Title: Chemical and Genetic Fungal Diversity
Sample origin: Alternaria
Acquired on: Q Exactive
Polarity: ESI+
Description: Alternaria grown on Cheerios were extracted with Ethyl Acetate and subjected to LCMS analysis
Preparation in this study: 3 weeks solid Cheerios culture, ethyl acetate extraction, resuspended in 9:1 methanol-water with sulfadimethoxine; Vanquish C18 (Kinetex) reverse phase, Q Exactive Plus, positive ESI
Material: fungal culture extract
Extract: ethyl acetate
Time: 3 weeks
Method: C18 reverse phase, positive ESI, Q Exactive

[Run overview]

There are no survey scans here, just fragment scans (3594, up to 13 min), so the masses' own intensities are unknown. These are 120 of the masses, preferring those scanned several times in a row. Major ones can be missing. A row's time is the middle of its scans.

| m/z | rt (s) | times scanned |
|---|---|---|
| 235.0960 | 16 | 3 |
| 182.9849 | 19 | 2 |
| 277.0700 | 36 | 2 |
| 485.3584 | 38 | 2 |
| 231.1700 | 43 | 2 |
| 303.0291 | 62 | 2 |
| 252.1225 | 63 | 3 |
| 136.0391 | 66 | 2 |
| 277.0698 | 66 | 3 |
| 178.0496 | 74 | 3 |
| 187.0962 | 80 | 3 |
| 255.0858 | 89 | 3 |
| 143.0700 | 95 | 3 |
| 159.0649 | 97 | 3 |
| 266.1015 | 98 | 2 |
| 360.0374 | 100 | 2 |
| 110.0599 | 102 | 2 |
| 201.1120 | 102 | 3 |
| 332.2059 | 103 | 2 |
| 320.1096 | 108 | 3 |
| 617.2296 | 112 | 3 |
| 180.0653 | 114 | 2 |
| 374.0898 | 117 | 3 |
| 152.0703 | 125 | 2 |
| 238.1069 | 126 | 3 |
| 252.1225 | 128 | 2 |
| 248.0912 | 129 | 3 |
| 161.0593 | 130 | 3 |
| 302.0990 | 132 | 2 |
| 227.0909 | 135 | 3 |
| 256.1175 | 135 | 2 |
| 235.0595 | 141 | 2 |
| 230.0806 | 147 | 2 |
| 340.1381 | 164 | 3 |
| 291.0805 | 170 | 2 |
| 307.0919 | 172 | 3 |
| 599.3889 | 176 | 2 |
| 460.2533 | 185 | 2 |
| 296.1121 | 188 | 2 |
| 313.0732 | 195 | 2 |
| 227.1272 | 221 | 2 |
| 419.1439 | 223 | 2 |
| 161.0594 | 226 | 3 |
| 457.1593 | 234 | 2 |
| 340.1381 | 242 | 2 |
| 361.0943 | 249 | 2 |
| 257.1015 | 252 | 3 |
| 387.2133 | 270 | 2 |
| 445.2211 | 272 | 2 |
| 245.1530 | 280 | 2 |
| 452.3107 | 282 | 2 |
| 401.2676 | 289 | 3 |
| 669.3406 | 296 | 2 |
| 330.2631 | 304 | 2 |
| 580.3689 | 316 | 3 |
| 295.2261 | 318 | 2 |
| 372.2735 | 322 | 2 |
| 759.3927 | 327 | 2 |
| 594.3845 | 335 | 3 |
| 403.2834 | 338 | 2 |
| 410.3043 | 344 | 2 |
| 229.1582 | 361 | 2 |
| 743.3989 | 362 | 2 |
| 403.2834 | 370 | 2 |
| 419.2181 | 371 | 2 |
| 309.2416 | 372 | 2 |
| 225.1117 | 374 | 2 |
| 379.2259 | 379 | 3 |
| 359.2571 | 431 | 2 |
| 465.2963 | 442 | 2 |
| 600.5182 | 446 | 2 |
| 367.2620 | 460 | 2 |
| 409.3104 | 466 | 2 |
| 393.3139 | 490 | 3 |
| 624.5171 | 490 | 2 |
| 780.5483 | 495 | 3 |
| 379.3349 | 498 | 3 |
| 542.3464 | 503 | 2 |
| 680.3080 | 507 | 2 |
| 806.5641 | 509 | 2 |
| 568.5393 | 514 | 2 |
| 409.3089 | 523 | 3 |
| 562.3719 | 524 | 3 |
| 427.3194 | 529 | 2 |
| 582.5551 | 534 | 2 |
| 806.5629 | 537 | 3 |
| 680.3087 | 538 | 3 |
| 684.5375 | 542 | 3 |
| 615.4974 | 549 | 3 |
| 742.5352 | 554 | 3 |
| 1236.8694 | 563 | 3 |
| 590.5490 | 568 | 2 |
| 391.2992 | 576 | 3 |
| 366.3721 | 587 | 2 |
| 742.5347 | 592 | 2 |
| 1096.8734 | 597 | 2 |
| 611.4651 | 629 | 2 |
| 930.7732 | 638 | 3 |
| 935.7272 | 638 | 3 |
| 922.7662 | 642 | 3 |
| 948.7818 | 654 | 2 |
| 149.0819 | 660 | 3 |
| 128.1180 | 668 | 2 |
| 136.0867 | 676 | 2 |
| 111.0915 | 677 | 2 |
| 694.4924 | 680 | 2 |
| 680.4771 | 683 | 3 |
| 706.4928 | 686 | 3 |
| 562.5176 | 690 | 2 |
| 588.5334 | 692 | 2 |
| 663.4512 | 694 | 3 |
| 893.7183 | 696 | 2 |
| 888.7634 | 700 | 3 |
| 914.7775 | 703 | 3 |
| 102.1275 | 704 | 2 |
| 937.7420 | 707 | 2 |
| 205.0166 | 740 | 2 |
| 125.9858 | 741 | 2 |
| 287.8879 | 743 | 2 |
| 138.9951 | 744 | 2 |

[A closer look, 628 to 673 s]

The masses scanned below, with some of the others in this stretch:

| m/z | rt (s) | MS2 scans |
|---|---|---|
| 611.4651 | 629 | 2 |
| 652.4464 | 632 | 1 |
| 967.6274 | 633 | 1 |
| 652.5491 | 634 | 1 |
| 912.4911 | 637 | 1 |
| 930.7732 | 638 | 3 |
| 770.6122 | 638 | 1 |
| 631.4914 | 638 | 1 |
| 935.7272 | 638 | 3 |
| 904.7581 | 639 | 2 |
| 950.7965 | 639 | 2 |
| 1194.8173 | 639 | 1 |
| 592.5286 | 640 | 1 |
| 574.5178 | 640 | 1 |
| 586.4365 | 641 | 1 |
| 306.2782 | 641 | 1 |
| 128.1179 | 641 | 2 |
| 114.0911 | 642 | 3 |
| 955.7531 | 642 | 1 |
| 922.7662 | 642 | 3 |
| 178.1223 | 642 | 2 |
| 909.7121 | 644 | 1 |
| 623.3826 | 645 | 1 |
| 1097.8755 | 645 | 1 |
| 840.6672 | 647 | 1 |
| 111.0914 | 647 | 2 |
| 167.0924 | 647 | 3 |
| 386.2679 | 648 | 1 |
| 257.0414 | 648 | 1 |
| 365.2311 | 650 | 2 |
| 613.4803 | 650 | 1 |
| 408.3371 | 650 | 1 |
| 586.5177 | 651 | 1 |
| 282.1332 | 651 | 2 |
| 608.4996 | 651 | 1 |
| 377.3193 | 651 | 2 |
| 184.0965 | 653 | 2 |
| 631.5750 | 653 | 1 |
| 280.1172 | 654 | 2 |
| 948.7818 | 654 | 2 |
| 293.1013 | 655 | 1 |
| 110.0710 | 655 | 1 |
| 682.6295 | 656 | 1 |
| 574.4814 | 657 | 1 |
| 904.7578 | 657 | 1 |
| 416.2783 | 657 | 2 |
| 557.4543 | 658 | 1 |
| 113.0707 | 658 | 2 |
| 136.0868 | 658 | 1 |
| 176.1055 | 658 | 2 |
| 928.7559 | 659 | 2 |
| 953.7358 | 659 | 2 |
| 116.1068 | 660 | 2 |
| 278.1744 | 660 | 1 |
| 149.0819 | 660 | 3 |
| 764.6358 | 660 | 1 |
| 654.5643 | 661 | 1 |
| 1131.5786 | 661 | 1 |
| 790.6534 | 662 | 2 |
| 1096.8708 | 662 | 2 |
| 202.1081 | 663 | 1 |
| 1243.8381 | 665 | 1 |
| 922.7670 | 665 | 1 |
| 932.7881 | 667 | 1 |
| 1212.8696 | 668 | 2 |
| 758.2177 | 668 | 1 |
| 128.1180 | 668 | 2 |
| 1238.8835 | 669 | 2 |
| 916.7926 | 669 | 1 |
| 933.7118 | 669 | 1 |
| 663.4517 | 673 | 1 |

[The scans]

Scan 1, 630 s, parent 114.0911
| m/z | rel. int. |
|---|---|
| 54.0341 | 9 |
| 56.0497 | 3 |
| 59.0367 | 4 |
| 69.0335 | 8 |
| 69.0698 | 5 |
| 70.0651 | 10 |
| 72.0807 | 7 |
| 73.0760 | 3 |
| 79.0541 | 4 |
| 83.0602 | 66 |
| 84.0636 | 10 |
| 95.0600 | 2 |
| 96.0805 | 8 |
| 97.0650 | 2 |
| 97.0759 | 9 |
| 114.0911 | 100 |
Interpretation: The ion is C6H12NO+.

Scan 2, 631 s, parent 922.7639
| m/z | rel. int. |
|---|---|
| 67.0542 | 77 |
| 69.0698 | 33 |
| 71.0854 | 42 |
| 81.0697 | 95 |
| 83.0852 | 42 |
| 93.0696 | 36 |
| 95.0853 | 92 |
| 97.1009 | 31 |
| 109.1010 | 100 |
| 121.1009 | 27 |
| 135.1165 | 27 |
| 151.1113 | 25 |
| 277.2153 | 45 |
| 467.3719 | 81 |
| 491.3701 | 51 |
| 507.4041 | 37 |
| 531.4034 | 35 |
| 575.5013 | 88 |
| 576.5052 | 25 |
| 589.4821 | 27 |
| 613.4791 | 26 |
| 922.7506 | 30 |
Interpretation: Ion formula probably C55H104NO9+.
Peaks: 589.4821: C37H65O5+; 575.5013: C37H67O4+; 507.4041: C31H55O5+; 467.3719: C28H51O5+; 277.2153: C18H29O2+; 151.1113: C10H15O+; 135.1165: C10H15+; 121.1009: C9H13+; 109.1010: C8H13+; 97.1009: C7H13+; 95.0853: C7H11+; 93.0696: C7H9+; 83.0852: C6H11+; 81.0697: C6H9+; 71.0854: C5H11+; 69.0698: C5H9+; 67.0542: C5H7+

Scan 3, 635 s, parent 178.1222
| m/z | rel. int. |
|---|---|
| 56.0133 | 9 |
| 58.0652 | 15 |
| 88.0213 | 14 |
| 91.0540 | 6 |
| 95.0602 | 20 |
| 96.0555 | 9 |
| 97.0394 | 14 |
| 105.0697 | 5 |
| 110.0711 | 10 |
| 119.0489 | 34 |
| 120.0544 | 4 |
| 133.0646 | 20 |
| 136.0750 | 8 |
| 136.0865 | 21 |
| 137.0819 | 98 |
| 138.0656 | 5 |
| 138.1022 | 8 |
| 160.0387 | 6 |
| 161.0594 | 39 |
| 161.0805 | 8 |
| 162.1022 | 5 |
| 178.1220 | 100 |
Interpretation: Ion formula probably C11H16NO+.

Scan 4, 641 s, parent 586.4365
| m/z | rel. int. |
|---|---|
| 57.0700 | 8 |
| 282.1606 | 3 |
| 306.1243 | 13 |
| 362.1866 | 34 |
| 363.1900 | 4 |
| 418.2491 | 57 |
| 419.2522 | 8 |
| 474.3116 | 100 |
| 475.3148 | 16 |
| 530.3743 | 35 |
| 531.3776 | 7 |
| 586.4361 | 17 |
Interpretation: Likely formula C36H60NO3P ([M+H]+, ion C36H61NO3P+). (p = 0.83).
Ranked candidates for C36H60NO3P [M+H]+: 0.11 CCCCN(CCCC)P(=O)(Oc1ccc(C(C)(C)C)cc1C(C)(C)C)Oc1ccc(C(C)(C)C)cc1C(C)(C)C (in silico); 0.03 CC(C)(C)c1cc(C(C)(C)C)c(OP(N)(=O)Oc2c(C(C)(C)C)cc(C(C)(C)C)cc2C(C)(C)C)c(C(C)(C)C)c1 (in silico); 0.86 other
Peaks: 586.4361: C36H61NO3P+ precursor; 530.3743: C32H53NO3P+; 474.3116: C28H45NO3P+; 418.2491: C24H37NO3P+; 362.1866: C20H29NO3P+; 306.1243: C16H21NO3P+; 57.0700: C4H9+

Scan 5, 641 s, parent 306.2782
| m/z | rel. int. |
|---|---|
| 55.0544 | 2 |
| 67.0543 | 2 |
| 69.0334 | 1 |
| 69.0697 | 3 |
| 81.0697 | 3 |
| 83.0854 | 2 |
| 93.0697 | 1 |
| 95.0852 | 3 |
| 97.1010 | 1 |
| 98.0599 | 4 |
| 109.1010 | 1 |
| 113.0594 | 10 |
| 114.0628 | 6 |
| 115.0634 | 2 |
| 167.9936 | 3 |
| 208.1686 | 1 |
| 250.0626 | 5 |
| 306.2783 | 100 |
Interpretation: Ion formula probably C20H36NO+. May be an in-source fragment.

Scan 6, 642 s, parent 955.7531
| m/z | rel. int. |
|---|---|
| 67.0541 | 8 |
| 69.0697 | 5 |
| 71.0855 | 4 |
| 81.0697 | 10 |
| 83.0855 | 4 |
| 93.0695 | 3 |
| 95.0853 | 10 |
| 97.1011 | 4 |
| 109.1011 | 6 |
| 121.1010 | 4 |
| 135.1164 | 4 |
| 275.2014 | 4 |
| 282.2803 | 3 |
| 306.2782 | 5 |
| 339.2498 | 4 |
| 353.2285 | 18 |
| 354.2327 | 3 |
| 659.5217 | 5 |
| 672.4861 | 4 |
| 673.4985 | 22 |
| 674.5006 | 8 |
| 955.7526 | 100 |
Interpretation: Ion formula probably C57H104NaO9+.
Peaks: 955.7526: C57H104NaO9+ precursor; 673.4985: C39H70NaO7+; 353.2285: C18H34NaO5+; 339.2498: C18H36NaO4+; 135.1164: C10H15+; 121.1010: C9H13+; 109.1011: C8H13+; 97.1011: C7H13+; 95.0853: C7H11+; 93.0695: C7H9+; 83.0855: C6H11+; 81.0697: C6H9+; 71.0855: C5H11+; 69.0697: C5H9+; 67.0541: C5H7+

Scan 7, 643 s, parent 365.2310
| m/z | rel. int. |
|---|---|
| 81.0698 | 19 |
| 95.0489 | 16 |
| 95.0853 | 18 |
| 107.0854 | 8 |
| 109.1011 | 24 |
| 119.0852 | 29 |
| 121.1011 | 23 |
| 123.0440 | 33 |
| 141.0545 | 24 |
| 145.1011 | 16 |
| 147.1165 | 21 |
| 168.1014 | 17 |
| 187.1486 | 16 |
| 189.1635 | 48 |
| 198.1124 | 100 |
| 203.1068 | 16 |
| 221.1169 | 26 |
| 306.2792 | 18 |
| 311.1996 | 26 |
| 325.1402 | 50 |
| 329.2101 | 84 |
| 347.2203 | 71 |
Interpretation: Likely formula C21H32O5 ([M+H]+, ion C21H33O5+). (p = 0.94).
Peaks: 347.2203: C21H31O4+; 329.2101: C21H29O3+; 311.1996: C21H27O2+; 221.1169: C13H17O3+; 203.1068: C13H15O2+; 189.1635: C14H21+; 187.1486: C14H19+; 147.1165: C11H15+; 145.1011: C11H13+; 141.0545: C7H9O3+; 123.0440: C7H7O2+; 121.1011: C9H13+; 119.0852: C9H11+; 109.1011: C8H13+; 107.0854: C8H11+; 95.0853: C7H11+; 95.0489: C6H7O+; 81.0698: C6H9+

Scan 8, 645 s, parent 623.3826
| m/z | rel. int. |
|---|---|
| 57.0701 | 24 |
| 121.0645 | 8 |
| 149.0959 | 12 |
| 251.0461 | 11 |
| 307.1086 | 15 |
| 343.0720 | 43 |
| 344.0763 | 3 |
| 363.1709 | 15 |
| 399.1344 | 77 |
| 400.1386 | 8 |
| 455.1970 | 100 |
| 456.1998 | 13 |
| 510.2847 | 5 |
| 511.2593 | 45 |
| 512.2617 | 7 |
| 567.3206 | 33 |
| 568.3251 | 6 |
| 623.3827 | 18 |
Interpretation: Losses from the precursor: C4H8 to 567.3206. By mass alone: 149.0959 C10H13O+, 121.0645 C8H9O+, 57.0701 C4H9+.

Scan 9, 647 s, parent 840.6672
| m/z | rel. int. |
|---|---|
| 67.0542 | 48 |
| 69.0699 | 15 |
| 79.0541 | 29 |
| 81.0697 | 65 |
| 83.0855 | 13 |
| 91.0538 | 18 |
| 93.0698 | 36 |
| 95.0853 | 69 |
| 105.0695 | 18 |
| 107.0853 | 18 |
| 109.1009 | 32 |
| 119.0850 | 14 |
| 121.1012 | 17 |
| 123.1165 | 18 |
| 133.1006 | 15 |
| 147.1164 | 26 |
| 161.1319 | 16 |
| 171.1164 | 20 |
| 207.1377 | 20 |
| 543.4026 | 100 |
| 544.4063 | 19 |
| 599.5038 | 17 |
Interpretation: Ion formula probably C52H90NO7+. Another ion of the same compound would help confirm this. (p = 0.67).
Peaks: 599.5038: C39H67O4+; 543.4026: C34H55O5+; 207.1377: C13H19O2+; 171.1164: C13H15+; 161.1319: C12H17+; 147.1164: C11H15+; 133.1006: C10H13+; 123.1165: C9H15+; 121.1012: C9H13+; 119.0850: C9H11+; 109.1009: C8H13+; 107.0853: C8H11+; 105.0695: C8H9+; 95.0853: C7H11+; 93.0698: C7H9+; 91.0538: C7H7+; 83.0855: C6H11+; 81.0697: C6H9+; 79.0541: C6H7+; 69.0699: C5H9+; 67.0542: C5H7+

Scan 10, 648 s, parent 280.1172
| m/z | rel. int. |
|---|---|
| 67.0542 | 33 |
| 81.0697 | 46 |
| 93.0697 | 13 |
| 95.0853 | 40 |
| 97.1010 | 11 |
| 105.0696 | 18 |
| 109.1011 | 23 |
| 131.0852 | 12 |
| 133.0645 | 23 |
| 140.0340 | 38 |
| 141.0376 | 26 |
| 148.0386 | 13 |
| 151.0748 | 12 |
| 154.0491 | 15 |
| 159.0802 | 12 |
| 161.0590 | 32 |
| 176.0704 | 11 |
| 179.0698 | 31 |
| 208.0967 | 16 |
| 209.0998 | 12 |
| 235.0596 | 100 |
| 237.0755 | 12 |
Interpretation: Ion formula probably C14H18NO5+. (p = 0.76).
Peaks: 237.0755: C12H13O5+; 235.0596: C12H11O5+; 208.0967: C11H14NO3+; 179.0698: C10H11O3+; 176.0704: C10H10NO2+; 161.0590: C10H9O2+; 159.0802: C11H11O+; 154.0491: C7H8NO3+; 151.0748: C9H11O2+; 148.0386: C8H6NO2+; 140.0340: C6H6NO3+; 133.0645: C9H9O+; 131.0852: C10H11+; 109.1011: C8H13+; 105.0696: C8H9+; 97.1010: C7H13+; 95.0853: C7H11+; 93.0697: C7H9+; 81.0697: C6H9+; 67.0542: C5H7+

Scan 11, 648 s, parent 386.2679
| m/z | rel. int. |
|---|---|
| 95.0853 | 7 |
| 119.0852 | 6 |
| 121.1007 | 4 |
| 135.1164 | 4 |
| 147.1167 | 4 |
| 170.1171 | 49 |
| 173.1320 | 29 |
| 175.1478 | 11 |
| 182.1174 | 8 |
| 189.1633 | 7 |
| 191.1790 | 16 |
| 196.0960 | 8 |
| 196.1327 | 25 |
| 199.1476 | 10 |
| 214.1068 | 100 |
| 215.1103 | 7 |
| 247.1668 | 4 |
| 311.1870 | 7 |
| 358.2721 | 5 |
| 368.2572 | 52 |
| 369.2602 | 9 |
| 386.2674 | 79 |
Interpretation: Likely formula C24H35NO3 ([M+H]+, ion C24H36NO3+). (p = 0.92).
Peaks: 386.2674: C24H36NO3+ precursor; 368.2572: C24H34NO2+; 358.2721: C23H36NO2+; 199.1476: C15H19+; 196.1327: C11H18NO2+; 196.0960: C10H14NO3+; 191.1790: C14H23+; 189.1633: C14H21+; 182.1174: C10H16NO2+; 175.1478: C13H19+; 173.1320: C13H17+; 170.1171: C9H16NO2+; 135.1164: C10H15+; 121.1007: C9H13+; 119.0852: C9H11+; 95.0853: C7H11+

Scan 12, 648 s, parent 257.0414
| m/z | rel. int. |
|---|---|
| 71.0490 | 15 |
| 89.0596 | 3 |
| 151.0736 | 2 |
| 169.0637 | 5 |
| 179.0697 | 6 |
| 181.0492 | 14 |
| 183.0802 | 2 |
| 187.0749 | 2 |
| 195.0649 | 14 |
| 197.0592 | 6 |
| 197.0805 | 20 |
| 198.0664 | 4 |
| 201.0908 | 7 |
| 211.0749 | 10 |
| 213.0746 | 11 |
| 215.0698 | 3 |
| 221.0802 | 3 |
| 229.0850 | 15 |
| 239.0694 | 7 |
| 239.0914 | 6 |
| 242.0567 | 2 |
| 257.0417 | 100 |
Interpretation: Ion formula probably C12H10NaO5+. Another ion of the same compound would help confirm this.

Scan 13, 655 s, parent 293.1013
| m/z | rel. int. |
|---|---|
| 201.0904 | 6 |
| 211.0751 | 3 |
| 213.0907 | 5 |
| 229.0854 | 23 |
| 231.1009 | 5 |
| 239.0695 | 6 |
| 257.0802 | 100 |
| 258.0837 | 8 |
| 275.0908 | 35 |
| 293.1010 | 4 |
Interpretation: C15H16O6, seen as [M+H]+. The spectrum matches Altenuene, COc1cc(O)c2c(c1)C1=CC(O)C(O)CC1(C)OC2=O (MSI level 2).
Peaks: 293.1010: C15H17O6+ precursor; 275.0908: C15H15O5+; 257.0802: C15H13O4+; 239.0695: C15H11O3+; 231.1009: C14H15O3+; 229.0854: C14H13O3+; 213.0907: C14H13O2+

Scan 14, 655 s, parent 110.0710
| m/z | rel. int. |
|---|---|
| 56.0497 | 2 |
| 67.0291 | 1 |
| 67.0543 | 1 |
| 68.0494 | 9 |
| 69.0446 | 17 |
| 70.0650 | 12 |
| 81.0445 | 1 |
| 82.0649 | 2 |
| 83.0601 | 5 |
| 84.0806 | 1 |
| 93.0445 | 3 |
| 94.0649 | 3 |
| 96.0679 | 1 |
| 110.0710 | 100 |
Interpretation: The ion is C5H8N3+. (p = 1.00).
Peaks: 110.0710: C5H8N3+ precursor; 93.0445: C5H5N2+; 83.0601: C4H7N2+; 81.0445: C4H5N2+; 70.0650: C4H8N+; 69.0446: C3H5N2+; 68.0494: C4H6N+; 56.0497: C3H6N+

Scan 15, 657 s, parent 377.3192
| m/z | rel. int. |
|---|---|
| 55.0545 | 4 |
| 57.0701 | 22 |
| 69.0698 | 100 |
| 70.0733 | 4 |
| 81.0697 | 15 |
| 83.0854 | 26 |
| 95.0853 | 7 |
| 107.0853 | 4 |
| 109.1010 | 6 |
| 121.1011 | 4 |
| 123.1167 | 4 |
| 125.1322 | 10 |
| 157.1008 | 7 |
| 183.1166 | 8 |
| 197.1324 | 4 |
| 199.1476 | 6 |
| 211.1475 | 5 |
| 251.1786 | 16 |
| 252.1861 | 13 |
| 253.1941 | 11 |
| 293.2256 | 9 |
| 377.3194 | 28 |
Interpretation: The ion is C28H41+. (p = 1.00).
Peaks: 377.3194: C28H41+ precursor; 293.2256: C22H29+; 253.1941: C19H25+; 252.1861: C19H24+•; 251.1786: C19H23+; 211.1475: C16H19+; 199.1476: C15H19+; 183.1166: C14H15+; 157.1008: C12H13+; 125.1322: C9H17+; 121.1011: C9H13+; 109.1010: C8H13+; 95.0853: C7H11+; 83.0854: C6H11+; 81.0697: C6H9+; 69.0698: C5H9+; 57.0701: C4H9+

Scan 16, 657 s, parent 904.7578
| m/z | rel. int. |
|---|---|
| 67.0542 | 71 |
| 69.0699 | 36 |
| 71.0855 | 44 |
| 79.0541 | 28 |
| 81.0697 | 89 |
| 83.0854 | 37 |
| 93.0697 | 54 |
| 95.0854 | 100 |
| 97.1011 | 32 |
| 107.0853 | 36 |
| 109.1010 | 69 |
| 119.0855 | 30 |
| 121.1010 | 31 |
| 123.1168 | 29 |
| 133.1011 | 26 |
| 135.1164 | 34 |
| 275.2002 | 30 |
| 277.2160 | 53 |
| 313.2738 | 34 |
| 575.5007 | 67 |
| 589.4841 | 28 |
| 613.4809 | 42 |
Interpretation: Ion formula probably C55H102NO8+.
Peaks: 575.5007: C37H67O4+; 313.2738: C19H37O3+; 277.2160: C18H29O2+; 275.2002: C18H27O2+; 135.1164: C10H15+; 133.1011: C10H13+; 123.1168: C9H15+; 121.1010: C9H13+; 119.0855: C9H11+; 109.1010: C8H13+; 107.0853: C8H11+; 97.1011: C7H13+; 95.0854: C7H11+; 93.0697: C7H9+; 83.0854: C6H11+; 81.0697: C6H9+; 79.0541: C6H7+; 71.0855: C5H11+; 69.0699: C5H9+; 67.0542: C5H7+

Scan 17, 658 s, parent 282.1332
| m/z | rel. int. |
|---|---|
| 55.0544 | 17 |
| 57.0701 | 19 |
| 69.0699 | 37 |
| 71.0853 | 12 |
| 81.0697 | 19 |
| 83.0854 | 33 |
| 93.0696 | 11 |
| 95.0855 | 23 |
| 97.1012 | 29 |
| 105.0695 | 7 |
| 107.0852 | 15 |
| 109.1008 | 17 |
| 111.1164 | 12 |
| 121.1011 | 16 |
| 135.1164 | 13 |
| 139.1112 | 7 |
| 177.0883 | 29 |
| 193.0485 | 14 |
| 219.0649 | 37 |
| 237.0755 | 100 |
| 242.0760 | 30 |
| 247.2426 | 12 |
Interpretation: Likely formula C14H16O5 ([M+NH4]+, ion C14H20NO5+). (p = 0.78).
Ranked candidates for C14H16O5 [M+NH4]+: 0.12 ethyl 4,6-dimethoxy-3-methyl-1-benzofuran-2-carboxylate, CCOC(=O)c1oc2cc(OC)cc(OC)c2c1C; 0.08 CCOC(=O)c1c(C)oc2cc(OCC)c(O)cc12; 0.08 ethyl 5,6-dimethoxy-2-methyl-1-benzofuran-3-carboxylate, CCOC(=O)c1c(C)oc2cc(OC)c(OC)cc12; 0.72 other
Peaks: 237.0755: C12H13O5+; 219.0649: C12H11O4+; 193.0485: C10H9O4+; 139.1112: C9H15O+; 135.1164: C10H15+; 121.1011: C9H13+; 111.1164: C8H15+; 109.1008: C8H13+; 107.0852: C8H11+; 105.0695: C8H9+; 97.1012: C7H13+; 95.0855: C7H11+; 93.0696: C7H9+; 83.0854: C6H11+; 81.0697: C6H9+; 71.0853: C5H11+; 69.0699: C5H9+; 57.0701: C4H9+; 55.0544: C4H7+

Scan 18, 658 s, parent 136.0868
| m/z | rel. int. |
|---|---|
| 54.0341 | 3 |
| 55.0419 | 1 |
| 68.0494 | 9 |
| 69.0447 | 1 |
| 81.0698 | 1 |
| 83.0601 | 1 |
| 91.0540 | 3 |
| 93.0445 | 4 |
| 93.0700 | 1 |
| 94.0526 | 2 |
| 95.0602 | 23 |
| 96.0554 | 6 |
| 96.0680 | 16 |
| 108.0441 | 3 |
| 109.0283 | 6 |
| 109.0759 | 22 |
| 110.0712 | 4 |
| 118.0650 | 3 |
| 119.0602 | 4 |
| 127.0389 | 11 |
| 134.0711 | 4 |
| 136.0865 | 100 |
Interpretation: The ion is C7H10N3+. (p = 1.00).
Peaks: 136.0865: C7H10N3+ precursor; 119.0602: C7H7N2+; 110.0712: C5H8N3+; 109.0759: C6H9N2+; 96.0554: C4H6N3+; 95.0602: C5H7N2+; 93.0445: C5H5N2+; 83.0601: C4H7N2+; 81.0698: C6H9+; 69.0447: C3H5N2+; 68.0494: C4H6N+; 54.0341: C3H4N+

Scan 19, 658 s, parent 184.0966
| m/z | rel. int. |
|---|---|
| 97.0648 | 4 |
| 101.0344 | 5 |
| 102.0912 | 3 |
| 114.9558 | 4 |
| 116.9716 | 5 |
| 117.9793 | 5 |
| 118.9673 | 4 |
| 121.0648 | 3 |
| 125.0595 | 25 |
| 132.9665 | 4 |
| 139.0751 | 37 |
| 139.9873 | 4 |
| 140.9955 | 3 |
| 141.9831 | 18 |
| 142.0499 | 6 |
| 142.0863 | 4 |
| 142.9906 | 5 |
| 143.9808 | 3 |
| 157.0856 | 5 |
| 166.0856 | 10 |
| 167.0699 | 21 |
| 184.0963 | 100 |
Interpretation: The ion is C9H14NO3+. (p = 0.99).
Ranked candidates for C9H13NO3 [M+H]+: 0.10 3-Aipta, CC(=O)C1=C(O)C(C(C)C)NC1=O; 0.90 other
Peaks: 184.0963: C9H14NO3+ precursor; 167.0699: C9H11O3+; 166.0856: C9H12NO2+; 157.0856: C8H13O3+; 142.0863: C7H12NO2+; 142.0499: C6H8NO3+; 139.0751: C8H11O2+; 125.0595: C7H9O2+; 121.0648: C8H9O+; 102.0912: C5H12NO+; 97.0648: C6H9O+

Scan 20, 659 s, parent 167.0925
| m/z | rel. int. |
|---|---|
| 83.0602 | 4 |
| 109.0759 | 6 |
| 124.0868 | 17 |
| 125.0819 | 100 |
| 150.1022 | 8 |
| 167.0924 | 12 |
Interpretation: Likely formula C7H10N4O ([M+H]+, ion C7H11N4O+). (p = 0.95).
Ranked candidates for C7H10N4O [M+H]+: 0.06 CC(=O)Nc1nc(C)nc(C)n1 (in silico); 0.05 CC(=O)Nc1nnc(C)c(C)n1 (in silico); 0.04 N-[6-(methylamino)pyrimidin-4-yl]acetamide, CNc1cc(NC(C)=O)ncn1; 0.85 other
Peaks: 167.0924: C7H11N4O+ precursor; 125.0819: C5H9N4+; 124.0868: C6H10N3+; 109.0759: C6H9N2+

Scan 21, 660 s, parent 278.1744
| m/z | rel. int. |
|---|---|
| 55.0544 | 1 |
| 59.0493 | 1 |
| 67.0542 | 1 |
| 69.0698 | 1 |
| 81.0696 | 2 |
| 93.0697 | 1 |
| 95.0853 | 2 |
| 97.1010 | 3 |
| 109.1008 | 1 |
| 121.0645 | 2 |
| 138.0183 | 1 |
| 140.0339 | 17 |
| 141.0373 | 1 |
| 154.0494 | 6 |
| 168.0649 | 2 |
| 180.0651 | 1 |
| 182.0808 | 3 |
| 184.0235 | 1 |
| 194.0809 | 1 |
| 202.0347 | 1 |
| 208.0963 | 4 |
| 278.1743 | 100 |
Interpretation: Likely formula C16H23NO3 ([M+H]+, ion C16H24NO3+). (p = 0.90).
Ranked candidates for C16H23NO3 [M+H]+: 0.33 Cordypyridone B, C=CC1(C)CC(C)CC(C)C1c1c(O)ccn(O)c1=O; 0.16 CC1CC(C)C2c3c(ccn(O)c3=O)OC(C)C2(C)C1; 0.12 C=CCC1CC(C)CC(C)C1c1c(O)ccn(O)c1=O; 0.10 Hypocrellutin A, CC1CC(C)C2c3c(ccn(O)c3=O)OC(C)(C1)C2C; 0.29 other
Peaks: 278.1743: C16H24NO3+ precursor; 208.0963: C11H14NO3+; 194.0809: C10H12NO3+; 182.0808: C9H12NO3+; 180.0651: C9H10NO3+; 168.0649: C8H10NO3+; 154.0494: C7H8NO3+; 140.0339: C6H6NO3+; 121.0645: C8H9O+; 109.1008: C8H13+; 97.1010: C7H13+; 95.0853: C7H11+; 93.0697: C7H9+; 81.0696: C6H9+; 69.0698: C5H9+; 67.0542: C5H7+

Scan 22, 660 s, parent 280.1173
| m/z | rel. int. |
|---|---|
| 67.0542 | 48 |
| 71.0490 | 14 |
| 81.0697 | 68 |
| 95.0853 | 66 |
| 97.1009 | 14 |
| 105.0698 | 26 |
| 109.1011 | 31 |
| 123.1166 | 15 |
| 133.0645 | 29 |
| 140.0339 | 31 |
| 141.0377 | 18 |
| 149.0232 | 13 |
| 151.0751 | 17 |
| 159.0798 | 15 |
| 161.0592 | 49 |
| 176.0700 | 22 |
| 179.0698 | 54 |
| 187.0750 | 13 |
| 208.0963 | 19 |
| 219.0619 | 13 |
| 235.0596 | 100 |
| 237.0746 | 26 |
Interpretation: Ion formula probably C14H18NO5+. (p = 0.76).
Peaks: 237.0746: C12H13O5+; 235.0596: C12H11O5+; 208.0963: C11H14NO3+; 187.0750: C12H11O2+; 179.0698: C10H11O3+; 176.0700: C10H10NO2+; 161.0592: C10H9O2+; 159.0798: C11H11O+; 151.0751: C9H11O2+; 149.0232: C8H5O3+; 140.0339: C6H6NO3+; 133.0645: C9H9O+; 123.1166: C9H15+; 109.1011: C8H13+; 105.0698: C8H9+; 97.1009: C7H13+; 95.0853: C7H11+; 81.0697: C6H9+; 71.0490: C4H7O+; 67.0542: C5H7+

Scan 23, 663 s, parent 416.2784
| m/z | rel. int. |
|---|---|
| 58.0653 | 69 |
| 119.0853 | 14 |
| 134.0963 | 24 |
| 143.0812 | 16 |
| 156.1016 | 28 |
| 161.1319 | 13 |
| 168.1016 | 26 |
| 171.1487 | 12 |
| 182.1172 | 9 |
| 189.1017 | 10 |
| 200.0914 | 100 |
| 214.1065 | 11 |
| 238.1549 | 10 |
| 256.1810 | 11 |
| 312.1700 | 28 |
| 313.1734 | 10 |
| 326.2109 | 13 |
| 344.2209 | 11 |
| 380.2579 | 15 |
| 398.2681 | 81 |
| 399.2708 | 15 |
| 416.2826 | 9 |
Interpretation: Likely formula C25H37NO4 ([M+H]+, ion C25H38NO4+). (p = 0.99).
Ranked candidates for C25H37NO4 [M+H]+: 0.27 CC1CC(C)C2C(C=CC(C3(C)OC3C)C2C(=O)C2=C(O)C(C(C)C)N(C)C2=O)C1; 0.73 other
Peaks: 416.2826: C25H38NO4+ precursor; 398.2681: C25H36NO3+; 380.2579: C25H34NO2+; 344.2209: C21H30NO3+; 326.2109: C21H28NO2+; 256.1810: C18H24O+•; 238.1549: C14H22O3+•; 214.1065: C10H16NO4+; 200.0914: C9H14NO4+; 182.1172: C10H16NO2+; 168.1016: C9H14NO2+; 161.1319: C12H17+; 156.1016: C8H14NO2+; 134.0963: C9H12N+; 119.0853: C9H11+; 58.0653: C3H8N+

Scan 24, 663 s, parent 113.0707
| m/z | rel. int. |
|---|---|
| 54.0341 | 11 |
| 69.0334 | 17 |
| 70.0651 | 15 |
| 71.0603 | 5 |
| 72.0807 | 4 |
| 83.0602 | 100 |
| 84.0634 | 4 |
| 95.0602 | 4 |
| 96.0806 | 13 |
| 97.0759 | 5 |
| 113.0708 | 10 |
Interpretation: The ion is C5H9N2O+. (p = 1.00).
Peaks: 113.0708: C5H9N2O+ precursor; 95.0602: C5H7N2+; 83.0602: C4H7N2+; 71.0603: C3H7N2+; 70.0651: C4H8N+; 69.0334: C4H5O+; 54.0341: C3H4N+

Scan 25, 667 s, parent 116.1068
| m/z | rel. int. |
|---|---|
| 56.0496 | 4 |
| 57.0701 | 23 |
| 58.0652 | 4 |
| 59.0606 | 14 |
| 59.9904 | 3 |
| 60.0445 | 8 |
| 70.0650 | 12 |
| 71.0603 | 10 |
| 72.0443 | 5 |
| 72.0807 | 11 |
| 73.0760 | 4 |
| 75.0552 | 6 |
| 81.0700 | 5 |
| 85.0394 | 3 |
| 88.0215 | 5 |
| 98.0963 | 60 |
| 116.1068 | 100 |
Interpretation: The ion is C6H14NO+. (p = 1.00).
Peaks: 116.1068: C6H14NO+ precursor; 98.0963: C6H12N+; 81.0700: C6H9+; 72.0807: C4H10N+; 72.0443: C3H6NO+; 70.0650: C4H8N+; 60.0445: C2H6NO+; 58.0652: C3H8N+; 57.0701: C4H9+; 56.0496: C3H6N+

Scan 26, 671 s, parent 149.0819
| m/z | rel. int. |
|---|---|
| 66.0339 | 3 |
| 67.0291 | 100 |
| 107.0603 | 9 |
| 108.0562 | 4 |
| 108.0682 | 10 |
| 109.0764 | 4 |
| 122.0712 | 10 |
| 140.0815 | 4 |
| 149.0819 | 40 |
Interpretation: The ion is C7H9N4+. (p = 1.00).
Peaks: 149.0819: C7H9N4+ precursor; 122.0712: C6H8N3+; 109.0764: C6H9N2+; 108.0682: C6H8N2+•; 107.0603: C6H7N2+; 67.0291: C3H3N2+

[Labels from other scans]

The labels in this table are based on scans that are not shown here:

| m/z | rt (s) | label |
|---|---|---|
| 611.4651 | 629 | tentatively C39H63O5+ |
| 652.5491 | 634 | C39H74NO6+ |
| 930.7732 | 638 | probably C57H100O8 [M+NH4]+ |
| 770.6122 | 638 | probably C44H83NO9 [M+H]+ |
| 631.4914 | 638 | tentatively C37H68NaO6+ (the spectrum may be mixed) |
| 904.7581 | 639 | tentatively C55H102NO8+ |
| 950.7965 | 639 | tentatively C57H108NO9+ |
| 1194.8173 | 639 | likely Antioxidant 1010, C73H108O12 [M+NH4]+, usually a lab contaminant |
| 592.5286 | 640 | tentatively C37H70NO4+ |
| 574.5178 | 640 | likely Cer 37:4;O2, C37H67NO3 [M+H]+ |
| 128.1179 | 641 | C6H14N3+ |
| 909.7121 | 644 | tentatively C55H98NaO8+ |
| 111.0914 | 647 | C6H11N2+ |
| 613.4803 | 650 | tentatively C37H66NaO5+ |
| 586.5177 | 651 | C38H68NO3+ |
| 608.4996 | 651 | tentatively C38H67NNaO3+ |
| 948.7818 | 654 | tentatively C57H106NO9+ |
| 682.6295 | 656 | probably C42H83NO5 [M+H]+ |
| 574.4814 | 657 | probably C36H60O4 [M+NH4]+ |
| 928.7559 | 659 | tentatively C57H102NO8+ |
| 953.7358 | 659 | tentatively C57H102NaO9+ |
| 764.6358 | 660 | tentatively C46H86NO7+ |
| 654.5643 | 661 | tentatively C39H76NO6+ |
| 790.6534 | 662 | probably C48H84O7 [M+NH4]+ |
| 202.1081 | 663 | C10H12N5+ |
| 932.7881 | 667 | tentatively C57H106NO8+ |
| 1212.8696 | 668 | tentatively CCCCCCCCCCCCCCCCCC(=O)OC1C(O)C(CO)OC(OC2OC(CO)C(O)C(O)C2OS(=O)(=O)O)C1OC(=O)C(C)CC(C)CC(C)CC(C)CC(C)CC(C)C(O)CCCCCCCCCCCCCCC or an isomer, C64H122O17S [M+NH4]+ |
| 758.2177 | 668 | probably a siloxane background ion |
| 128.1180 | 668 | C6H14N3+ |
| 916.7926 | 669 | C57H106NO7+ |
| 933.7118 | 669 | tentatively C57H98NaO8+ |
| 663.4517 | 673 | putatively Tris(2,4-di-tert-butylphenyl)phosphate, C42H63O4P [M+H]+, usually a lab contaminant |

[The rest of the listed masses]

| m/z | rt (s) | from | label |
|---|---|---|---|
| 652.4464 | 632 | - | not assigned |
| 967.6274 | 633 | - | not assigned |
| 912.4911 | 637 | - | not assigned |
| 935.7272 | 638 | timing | probably [M+Na]+ of the molecule that gives 930.7732 (C57H100O8) |
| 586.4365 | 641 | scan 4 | probably C36H60NO3P [M+H]+ |
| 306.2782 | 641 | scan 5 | tentatively C20H36NO+ |
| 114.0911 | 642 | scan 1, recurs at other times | probably C6H12NO+ (perhaps background, or a peak's tail) |
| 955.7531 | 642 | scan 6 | tentatively C57H104NaO9+ |
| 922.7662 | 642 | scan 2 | tentatively C55H104NO9+ |
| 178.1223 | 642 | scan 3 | tentatively C11H16NO+ |
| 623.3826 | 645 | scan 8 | not assigned |
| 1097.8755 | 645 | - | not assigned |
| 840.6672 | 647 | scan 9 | tentatively C52H90NO7+ |
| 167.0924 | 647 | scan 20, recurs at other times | probably C7H10N4O [M+H]+ (perhaps background, or a peak's tail) |
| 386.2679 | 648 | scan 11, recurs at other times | probably C24H35NO3 [M+H]+ (perhaps background, or a peak's tail) |
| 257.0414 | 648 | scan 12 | tentatively C12H10NaO5+ |
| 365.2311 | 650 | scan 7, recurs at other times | probably C21H32O5 [M+H]+ (perhaps background, or a peak's tail) |
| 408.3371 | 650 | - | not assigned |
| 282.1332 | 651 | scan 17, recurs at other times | probably C14H16O5 [M+NH4]+ (perhaps background, or a peak's tail) |
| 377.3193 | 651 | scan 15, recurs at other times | C28H41+ (perhaps background, or a peak's tail) |
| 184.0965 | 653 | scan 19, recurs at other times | C9H14NO3+ (perhaps background, or a peak's tail) |
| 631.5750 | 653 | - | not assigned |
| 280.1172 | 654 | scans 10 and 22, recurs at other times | tentatively C14H18NO5+ (perhaps background, or a peak's tail) |
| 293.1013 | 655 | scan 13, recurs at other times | putatively Altenuene, C15H16O6 [M+H]+ (perhaps background, or a peak's tail) |
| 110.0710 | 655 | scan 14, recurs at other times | C5H8N3+ (perhaps background, or a peak's tail) |
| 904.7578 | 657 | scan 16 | tentatively C55H102NO8+ |
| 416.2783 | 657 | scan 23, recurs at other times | probably C25H37NO4 [M+H]+ (perhaps background, or a peak's tail) |
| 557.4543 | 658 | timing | probably [M+H]+ of the molecule that gives 574.4814 (C36H60O4) |
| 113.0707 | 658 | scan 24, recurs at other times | C5H9N2O+ (perhaps background, or a peak's tail) |
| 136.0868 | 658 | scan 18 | C7H10N3+ |
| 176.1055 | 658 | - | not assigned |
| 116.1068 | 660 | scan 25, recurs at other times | C6H14NO+ (perhaps background, or a peak's tail) |
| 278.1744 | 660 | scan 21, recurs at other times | probably C16H23NO3 [M+H]+ (perhaps background, or a peak's tail) |
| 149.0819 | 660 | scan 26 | C7H9N4+ |
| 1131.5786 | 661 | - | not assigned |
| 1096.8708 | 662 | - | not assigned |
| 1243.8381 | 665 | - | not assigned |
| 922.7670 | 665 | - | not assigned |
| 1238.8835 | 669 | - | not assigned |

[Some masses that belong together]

- At 638 s, 2 masses probably come from one molecule, C57H100O8: 930.7732 [M+NH4]+ and 935.7272 [M+Na]+.
- At 657 s, 2 masses probably come from one molecule, C36H60O4: 574.4814 [M+NH4]+ and 557.4543 [M+H]+.